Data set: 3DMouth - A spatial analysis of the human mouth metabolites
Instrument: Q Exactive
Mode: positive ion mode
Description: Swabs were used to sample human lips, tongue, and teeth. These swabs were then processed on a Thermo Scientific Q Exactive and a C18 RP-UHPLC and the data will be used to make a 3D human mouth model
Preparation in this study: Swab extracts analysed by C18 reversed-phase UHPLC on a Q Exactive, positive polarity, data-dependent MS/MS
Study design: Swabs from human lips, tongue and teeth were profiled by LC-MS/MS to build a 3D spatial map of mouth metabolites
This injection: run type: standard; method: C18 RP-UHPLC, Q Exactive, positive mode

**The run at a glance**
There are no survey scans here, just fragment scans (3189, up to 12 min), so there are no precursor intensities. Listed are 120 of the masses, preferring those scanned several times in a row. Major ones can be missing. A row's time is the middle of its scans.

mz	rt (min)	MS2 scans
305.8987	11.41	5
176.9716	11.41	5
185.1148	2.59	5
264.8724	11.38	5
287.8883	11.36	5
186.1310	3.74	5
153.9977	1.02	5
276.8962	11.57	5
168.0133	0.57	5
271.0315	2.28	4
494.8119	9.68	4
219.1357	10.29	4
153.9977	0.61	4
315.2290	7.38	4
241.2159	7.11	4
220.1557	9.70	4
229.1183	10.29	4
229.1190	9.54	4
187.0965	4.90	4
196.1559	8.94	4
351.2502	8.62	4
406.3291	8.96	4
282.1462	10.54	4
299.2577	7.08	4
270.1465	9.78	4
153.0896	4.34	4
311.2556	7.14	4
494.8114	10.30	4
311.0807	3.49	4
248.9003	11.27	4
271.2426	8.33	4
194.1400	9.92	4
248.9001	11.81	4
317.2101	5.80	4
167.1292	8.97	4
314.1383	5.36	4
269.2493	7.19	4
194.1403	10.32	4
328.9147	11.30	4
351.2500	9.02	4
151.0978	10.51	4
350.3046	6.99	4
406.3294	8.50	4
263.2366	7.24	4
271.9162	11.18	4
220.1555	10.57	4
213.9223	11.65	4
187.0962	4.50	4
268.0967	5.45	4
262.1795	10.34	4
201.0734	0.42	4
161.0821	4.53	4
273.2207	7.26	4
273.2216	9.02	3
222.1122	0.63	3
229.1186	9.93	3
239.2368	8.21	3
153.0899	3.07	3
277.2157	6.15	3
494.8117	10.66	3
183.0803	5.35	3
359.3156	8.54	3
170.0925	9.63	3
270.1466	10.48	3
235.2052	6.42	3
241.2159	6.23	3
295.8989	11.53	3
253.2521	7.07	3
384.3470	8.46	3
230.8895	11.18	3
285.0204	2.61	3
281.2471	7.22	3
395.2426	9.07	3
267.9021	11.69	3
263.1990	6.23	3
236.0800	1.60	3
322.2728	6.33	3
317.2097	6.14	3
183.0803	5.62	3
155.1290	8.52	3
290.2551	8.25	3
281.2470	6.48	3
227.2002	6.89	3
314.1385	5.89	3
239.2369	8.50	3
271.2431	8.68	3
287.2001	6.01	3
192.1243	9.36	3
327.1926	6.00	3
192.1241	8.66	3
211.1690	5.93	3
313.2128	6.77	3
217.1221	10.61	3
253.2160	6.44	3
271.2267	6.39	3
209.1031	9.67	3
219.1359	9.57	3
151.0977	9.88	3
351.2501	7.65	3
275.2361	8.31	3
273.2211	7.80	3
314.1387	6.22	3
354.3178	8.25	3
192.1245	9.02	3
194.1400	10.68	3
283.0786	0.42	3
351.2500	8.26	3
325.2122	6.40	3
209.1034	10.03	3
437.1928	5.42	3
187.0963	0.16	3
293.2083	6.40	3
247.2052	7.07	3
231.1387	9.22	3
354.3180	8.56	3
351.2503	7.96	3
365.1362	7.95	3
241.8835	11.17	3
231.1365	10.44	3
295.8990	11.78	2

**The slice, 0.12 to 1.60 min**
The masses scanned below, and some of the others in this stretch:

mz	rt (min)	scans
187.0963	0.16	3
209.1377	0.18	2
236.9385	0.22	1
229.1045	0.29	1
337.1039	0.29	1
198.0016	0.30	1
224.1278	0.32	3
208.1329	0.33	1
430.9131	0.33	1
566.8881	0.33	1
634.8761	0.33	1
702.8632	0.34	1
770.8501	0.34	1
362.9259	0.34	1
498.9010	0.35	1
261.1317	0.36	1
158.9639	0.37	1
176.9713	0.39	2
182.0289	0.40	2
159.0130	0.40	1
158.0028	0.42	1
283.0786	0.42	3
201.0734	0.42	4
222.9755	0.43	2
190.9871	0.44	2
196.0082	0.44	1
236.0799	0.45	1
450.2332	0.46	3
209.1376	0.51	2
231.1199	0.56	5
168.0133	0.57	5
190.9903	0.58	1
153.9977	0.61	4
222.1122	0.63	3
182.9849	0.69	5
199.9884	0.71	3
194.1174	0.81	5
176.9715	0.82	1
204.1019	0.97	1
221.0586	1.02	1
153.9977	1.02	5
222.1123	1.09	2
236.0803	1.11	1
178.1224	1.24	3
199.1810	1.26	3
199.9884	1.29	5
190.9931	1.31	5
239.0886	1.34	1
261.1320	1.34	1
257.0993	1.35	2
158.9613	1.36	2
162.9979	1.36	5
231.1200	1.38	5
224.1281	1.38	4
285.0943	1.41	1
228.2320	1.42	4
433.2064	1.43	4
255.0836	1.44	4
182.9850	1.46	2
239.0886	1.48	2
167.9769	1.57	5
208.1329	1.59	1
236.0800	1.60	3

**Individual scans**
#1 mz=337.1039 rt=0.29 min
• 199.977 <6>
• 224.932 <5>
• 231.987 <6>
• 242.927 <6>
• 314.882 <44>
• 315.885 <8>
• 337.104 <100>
Best ion formula, uncertain: C18H18NaO5+. This ion alone may not settle the call.

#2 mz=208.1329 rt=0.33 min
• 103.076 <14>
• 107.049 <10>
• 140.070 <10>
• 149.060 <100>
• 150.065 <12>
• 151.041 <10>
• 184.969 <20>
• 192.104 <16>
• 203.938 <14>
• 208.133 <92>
Composition C12H18NO2+; not identified further.
Annotated peaks: 103.076 C5H11O2+ | 107.049 C7H7O+ | 140.070 C7H10NO2+ (C5H8 lost) | 149.060 C9H9O2+ (C3H9N lost) | 208.133 C12H18NO2+ (precursor)

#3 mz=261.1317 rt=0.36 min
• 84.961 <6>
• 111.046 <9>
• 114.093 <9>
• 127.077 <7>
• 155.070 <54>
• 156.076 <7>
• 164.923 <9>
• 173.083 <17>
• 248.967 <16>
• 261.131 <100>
Reads as magnesium adduct ion (MgC12H19N3O2+).

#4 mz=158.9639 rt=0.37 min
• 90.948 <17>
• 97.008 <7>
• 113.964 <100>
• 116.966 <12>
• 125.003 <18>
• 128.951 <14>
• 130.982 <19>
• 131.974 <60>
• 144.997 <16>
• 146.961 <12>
Reads as salt cluster ion.

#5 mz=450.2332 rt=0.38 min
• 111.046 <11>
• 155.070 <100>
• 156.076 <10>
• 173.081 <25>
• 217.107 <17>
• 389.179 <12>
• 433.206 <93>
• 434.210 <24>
Likely 1,4,7,14,17,20-hexaoxacyclohexacosane-8,13,21,26-tetrone, O=C1CCCCC(=O)OCCOCCOC(=O)CCCCC(=O)OCCOCCO1 (C20H32O10, [M+NH4]+). Likely class: Carboxylic acids and derivatives.
Chance of each structure for C20H32O10 [M+NH4]+: 1,4,7,14,17,20-hexaoxacyclohexacosane-8,13,21,26-tetrone, O=C1CCCCC(=O)OCCOCCOC(=O)CCCCC(=O)OCCOCCO1: 0.74 | something else: 0.26
Annotated peaks: 155.070 C8H11O3+ | 173.081 C8H13O4+ | 217.107 C10H17O5+ | 433.206 C20H33O10+ (NH3 lost)

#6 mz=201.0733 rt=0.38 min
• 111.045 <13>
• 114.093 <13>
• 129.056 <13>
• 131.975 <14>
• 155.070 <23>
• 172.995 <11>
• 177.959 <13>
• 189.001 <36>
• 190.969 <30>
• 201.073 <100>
Best ion formula, uncertain: C7H14NaO5+. This spectrum alone may not be enough to confirm it.

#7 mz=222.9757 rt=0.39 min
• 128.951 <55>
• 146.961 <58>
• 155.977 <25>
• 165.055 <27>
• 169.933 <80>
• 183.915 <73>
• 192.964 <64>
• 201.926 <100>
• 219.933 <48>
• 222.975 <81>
Reads as inorganic or metal-containing ion.

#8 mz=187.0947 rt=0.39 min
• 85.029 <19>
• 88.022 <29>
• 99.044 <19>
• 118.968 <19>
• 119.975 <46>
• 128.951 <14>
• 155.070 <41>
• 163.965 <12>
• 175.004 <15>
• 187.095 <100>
Neutral losses: CH4O to 155.070.

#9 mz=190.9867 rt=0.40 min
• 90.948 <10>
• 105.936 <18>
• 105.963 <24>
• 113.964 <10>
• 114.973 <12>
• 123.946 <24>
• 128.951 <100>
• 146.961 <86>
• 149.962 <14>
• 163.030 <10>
Reads as inorganic or metal-containing ion.

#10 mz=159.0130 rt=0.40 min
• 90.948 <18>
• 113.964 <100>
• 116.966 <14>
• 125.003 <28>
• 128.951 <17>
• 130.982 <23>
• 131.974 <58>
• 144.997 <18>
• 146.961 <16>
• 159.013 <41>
Reads as inorganic or metal-containing ion.

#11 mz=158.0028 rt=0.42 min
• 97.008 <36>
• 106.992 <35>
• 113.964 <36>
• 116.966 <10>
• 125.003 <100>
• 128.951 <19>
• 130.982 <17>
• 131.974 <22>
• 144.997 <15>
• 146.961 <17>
Reads as inorganic or metal-containing ion.

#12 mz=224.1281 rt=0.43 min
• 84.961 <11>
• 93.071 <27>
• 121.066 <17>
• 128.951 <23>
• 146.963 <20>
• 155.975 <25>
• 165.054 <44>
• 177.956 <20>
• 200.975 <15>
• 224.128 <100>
Composition C12H18NO3+; not identified further. This scan alone may not settle the call.

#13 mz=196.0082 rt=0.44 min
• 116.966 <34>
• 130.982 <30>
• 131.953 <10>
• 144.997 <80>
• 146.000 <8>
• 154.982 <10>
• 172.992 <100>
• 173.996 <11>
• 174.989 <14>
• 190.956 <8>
Reads as inorganic or metal-containing ion.

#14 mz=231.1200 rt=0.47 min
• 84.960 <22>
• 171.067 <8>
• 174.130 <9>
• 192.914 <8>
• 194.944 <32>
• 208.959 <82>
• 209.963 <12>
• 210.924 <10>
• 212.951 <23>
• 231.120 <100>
Best ion formula, uncertain: C9H20NaO5+. This scan alone may not settle the call. Much of the strong signal is not assigned to this ion.

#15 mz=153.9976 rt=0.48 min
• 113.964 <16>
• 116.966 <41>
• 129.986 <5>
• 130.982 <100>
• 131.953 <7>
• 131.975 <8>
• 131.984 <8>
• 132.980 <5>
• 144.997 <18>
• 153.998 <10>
Reads as inorganic or metal-containing ion.

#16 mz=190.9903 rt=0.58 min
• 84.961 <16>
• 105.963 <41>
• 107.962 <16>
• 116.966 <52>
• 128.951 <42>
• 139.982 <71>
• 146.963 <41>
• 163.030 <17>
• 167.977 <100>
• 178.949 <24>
Reads as inorganic or metal-containing ion.

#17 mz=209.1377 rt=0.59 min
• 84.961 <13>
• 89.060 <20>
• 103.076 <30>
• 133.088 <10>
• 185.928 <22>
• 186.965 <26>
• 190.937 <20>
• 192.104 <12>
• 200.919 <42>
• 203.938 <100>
Composition C9H21O5+; not identified further. Much of the strong signal is not assigned to this ion.

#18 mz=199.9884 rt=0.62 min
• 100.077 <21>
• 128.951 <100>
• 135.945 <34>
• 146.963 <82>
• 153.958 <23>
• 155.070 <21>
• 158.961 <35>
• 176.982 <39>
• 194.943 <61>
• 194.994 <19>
Reads as inorganic or metal-containing ion. This scan alone may not settle the call.

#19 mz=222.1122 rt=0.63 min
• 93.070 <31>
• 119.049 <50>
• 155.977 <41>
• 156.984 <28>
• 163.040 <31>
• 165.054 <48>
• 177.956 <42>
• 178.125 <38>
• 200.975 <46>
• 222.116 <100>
Neutral losses: C3H9N to 163.040, C5H7NO3 to 93.070. By mass alone: 93.070 C7H9+.

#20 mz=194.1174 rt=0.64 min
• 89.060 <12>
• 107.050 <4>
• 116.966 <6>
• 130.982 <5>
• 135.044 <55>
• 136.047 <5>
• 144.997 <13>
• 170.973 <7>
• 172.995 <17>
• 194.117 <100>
Best ion formula, uncertain: C11H16NO2+.
Annotated peaks: 107.050 C7H7O+ (C4H9NO lost) | 135.044 C8H7O2+ (C3H9N lost) | 194.117 C11H16NO2+ (precursor)

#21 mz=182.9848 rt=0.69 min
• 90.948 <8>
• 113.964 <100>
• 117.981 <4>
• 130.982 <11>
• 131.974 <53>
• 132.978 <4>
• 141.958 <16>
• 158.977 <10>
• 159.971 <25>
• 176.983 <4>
Reads as inorganic or metal-containing ion.

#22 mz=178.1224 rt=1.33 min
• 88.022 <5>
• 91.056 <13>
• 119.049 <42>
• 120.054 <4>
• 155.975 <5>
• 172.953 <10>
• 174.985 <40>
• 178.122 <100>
Composition C11H16NO+; not identified further.

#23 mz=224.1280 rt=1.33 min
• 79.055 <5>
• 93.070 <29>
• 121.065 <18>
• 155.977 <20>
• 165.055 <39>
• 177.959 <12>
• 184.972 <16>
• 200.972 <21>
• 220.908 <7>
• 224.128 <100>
Best ion formula, uncertain: C12H18NO3+. This scan alone may not settle the call.
Annotated peaks: 79.055 C6H7+ | 93.070 C7H9+ | 121.065 C8H9O+ | 165.055 C9H9O3+ (C3H9N lost) | 224.128 C12H18NO3+ (precursor)

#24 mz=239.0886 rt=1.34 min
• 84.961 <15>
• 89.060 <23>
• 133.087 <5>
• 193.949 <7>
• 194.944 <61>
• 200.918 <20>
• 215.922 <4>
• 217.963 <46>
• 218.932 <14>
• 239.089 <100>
Best ion formula, uncertain: C10H16NaO5+. This ion alone may not settle the call. Much of the strong signal is not assigned to this ion.

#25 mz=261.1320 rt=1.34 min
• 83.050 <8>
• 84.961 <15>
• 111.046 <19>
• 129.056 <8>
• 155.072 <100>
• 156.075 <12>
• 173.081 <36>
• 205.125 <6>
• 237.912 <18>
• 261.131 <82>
Reads as magnesium adduct ion (MgC12H19N3O2+).

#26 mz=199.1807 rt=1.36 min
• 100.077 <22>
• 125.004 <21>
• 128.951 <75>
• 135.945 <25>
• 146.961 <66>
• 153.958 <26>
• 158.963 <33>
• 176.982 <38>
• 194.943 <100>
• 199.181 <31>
Best ion formula, uncertain: C11H23N2O+. This spectrum alone may not be enough to confirm it. Much of the strong signal is not assigned to this ion.

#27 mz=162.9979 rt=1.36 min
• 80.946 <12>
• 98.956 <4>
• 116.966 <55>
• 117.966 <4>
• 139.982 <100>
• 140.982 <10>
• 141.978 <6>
Reads as inorganic or metal-containing ion.

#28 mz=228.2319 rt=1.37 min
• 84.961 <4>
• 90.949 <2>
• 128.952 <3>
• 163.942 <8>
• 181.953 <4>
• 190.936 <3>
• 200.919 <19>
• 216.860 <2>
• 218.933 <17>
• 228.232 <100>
Reads as inorganic or metal-containing ion.

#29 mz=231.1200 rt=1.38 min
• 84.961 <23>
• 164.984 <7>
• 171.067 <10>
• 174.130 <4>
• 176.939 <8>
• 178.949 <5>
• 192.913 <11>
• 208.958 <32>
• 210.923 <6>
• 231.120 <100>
Best ion formula, uncertain: C9H20NaO5+. This scan alone may not settle the call.

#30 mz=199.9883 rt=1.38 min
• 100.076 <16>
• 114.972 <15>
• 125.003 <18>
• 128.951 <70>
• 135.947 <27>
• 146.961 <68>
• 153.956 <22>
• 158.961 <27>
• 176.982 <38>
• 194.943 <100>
Reads as inorganic or metal-containing ion.

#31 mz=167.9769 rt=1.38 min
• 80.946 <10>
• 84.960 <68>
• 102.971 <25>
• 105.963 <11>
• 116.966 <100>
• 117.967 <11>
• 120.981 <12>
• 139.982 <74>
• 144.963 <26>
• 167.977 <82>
Reads as inorganic or metal-containing ion.

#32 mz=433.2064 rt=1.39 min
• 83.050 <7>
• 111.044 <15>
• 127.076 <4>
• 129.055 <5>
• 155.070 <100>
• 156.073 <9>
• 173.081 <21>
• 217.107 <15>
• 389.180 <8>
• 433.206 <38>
Tentatively 1,4,7,14,17,20-hexaoxacyclohexacosane-8,13,21,26-tetrone, O=C1CCCCC(=O)OCCOCCOC(=O)CCCCC(=O)OCCOCCO1 (C20H32O10, [M+H]+). Likely class: Carboxylic acids and derivatives.
Chance of each structure for C20H32O10 [M+H]+: 1,4,7,14,17,20-hexaoxacyclohexacosane-8,13,21,26-tetrone, O=C1CCCCC(=O)OCCOCCOC(=O)CCCCC(=O)OCCOCCO1: 0.67 | something else: 0.33
Annotated peaks: 83.050 C5H7O+ | 111.044 C6H7O2+ | 127.076 C7H11O2+ | 129.055 C6H9O3+ | 155.070 C8H11O3+ | 173.081 C8H13O4+ | 217.107 C10H17O5+ | 389.180 C18H29O9+ (C2H4O lost) | 433.206 C20H33O10+ (precursor)

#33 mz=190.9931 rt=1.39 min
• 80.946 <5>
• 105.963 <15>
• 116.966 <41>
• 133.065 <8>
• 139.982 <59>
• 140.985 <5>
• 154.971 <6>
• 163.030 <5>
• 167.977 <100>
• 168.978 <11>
Reads as inorganic or metal-containing ion.

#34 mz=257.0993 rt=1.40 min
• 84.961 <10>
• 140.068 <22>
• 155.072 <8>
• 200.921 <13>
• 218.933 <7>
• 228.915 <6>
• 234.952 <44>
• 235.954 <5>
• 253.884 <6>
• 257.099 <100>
Composition C10H18NaO6+; not identified further. This ion alone may not settle the call.

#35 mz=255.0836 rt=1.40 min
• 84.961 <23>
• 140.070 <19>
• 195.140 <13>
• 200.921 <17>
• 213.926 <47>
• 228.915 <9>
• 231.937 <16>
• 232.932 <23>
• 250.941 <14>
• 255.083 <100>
Best ion formula, uncertain: C10H16NaO6+. This ion alone may not settle the call. Much of the strong signal is not assigned to this ion.

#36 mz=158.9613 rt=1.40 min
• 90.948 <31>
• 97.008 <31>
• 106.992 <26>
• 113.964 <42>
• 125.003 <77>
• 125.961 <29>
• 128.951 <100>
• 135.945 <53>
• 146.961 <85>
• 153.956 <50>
Reads as salt cluster ion.

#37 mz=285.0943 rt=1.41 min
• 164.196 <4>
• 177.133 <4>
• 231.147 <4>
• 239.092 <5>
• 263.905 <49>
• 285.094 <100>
Best ion formula, uncertain: C11H18NaO7+. This ion alone may not settle the call.

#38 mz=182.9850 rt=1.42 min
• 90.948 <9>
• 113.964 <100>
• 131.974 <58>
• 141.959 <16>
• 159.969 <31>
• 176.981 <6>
Reads as inorganic or metal-containing ion.

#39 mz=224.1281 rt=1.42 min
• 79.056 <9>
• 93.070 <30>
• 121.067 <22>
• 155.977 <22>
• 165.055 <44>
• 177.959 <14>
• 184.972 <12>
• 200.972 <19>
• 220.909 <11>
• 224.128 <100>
Best ion formula, uncertain: C12H18NO3+. This scan alone may not settle the call.

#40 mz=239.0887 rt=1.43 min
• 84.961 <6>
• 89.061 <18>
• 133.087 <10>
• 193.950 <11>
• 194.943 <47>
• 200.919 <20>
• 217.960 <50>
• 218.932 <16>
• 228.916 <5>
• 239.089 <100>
Best ion formula, uncertain: C10H16NaO5+. This ion alone may not settle the call. Much of the strong signal is not assigned to this ion.

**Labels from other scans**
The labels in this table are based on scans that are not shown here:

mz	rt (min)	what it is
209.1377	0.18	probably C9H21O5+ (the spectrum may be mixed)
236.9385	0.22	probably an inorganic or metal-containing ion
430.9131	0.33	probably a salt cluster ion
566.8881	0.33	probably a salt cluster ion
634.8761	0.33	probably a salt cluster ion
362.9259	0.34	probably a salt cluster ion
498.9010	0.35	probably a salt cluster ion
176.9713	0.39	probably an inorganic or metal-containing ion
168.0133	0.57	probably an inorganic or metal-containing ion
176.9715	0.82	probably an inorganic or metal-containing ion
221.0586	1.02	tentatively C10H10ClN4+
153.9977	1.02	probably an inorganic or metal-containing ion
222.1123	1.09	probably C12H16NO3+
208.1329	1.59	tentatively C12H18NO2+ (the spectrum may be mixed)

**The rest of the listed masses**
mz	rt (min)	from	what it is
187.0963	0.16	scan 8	unlabelled
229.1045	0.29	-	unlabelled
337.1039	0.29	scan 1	tentatively C18H18NaO5+
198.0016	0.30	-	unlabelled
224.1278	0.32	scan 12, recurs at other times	probably C12H18NO3+ (perhaps background, or a peak's tail)
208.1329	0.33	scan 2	C12H18NO2+
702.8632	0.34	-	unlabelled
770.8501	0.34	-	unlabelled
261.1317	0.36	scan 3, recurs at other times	probably a magnesium adduct ion (perhaps background, or a peak's tail)
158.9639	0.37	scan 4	probably a salt cluster ion
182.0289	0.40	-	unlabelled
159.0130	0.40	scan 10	probably an inorganic or metal-containing ion
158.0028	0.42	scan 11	probably an inorganic or metal-containing ion
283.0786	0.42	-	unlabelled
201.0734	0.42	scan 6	tentatively C7H14NaO5+
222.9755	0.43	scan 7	probably an inorganic or metal-containing ion
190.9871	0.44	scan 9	probably an inorganic or metal-containing ion
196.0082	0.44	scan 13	probably an inorganic or metal-containing ion
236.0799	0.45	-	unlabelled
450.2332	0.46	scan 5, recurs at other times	likely 1,4,7,14,17,20-hexaoxacyclohexacosane-8,13,21,26-tetrone, C20H32O10 [M+NH4]+, usually a lab contaminant (perhaps background, or a peak's tail)
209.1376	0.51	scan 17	probably C9H21O5+ (the spectrum may be mixed)
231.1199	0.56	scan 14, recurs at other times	tentatively C9H20NaO5+ (the spectrum may be mixed) (perhaps background, or a peak's tail)
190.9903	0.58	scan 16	probably an inorganic or metal-containing ion
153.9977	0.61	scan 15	probably an inorganic or metal-containing ion
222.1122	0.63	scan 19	unlabelled
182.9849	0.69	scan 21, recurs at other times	probably an inorganic or metal-containing ion (perhaps background, or a peak's tail)
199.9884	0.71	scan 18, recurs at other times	probably an inorganic or metal-containing ion (perhaps background, or a peak's tail)
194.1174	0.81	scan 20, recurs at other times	tentatively C11H16NO2+ (perhaps background, or a peak's tail)
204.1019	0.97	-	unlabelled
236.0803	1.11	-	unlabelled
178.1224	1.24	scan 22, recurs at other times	probably C11H16NO+ (perhaps background, or a peak's tail)
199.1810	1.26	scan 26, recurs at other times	tentatively C11H23N2O+ (the spectrum may be mixed) (perhaps background, or a peak's tail)
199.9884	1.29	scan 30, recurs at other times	probably an inorganic or metal-containing ion (perhaps background, or a peak's tail)
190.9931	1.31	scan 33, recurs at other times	probably an inorganic or metal-containing ion (perhaps background, or a peak's tail)
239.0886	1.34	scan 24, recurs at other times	tentatively C10H16NaO5+ (the spectrum may be mixed) (perhaps background, or a peak's tail)
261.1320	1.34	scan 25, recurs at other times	probably a magnesium adduct ion (perhaps background, or a peak's tail)
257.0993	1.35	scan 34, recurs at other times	probably C10H18NaO6+ (perhaps background, or a peak's tail)
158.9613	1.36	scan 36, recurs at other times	probably a salt cluster ion (perhaps background, or a peak's tail)
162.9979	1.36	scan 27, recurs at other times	probably an inorganic or metal-containing ion (perhaps background, or a peak's tail)
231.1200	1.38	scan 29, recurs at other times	tentatively C9H20NaO5+ (perhaps background, or a peak's tail)
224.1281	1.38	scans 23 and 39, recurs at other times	tentatively C12H18NO3+ (perhaps background, or a peak's tail)
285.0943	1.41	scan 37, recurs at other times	tentatively C11H18NaO7+ (perhaps background, or a peak's tail)
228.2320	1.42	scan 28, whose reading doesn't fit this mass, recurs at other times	unlabelled (perhaps background, or a peak's tail)
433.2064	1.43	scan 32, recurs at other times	tentatively 1,4,7,14,17,20-hexaoxacyclohexacosane-8,13,21,26-tetrone, C20H32O10 [M+H]+, usually a lab contaminant (perhaps background, or a peak's tail)
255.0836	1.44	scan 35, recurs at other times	tentatively C10H16NaO6+ (the spectrum may be mixed) (perhaps background, or a peak's tail)
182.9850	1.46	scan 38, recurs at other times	probably an inorganic or metal-containing ion (perhaps background, or a peak's tail)
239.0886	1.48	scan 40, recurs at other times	tentatively C10H16NaO5+ (the spectrum may be mixed) (perhaps background, or a peak's tail)
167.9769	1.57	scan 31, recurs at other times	probably an inorganic or metal-containing ion (perhaps background, or a peak's tail)
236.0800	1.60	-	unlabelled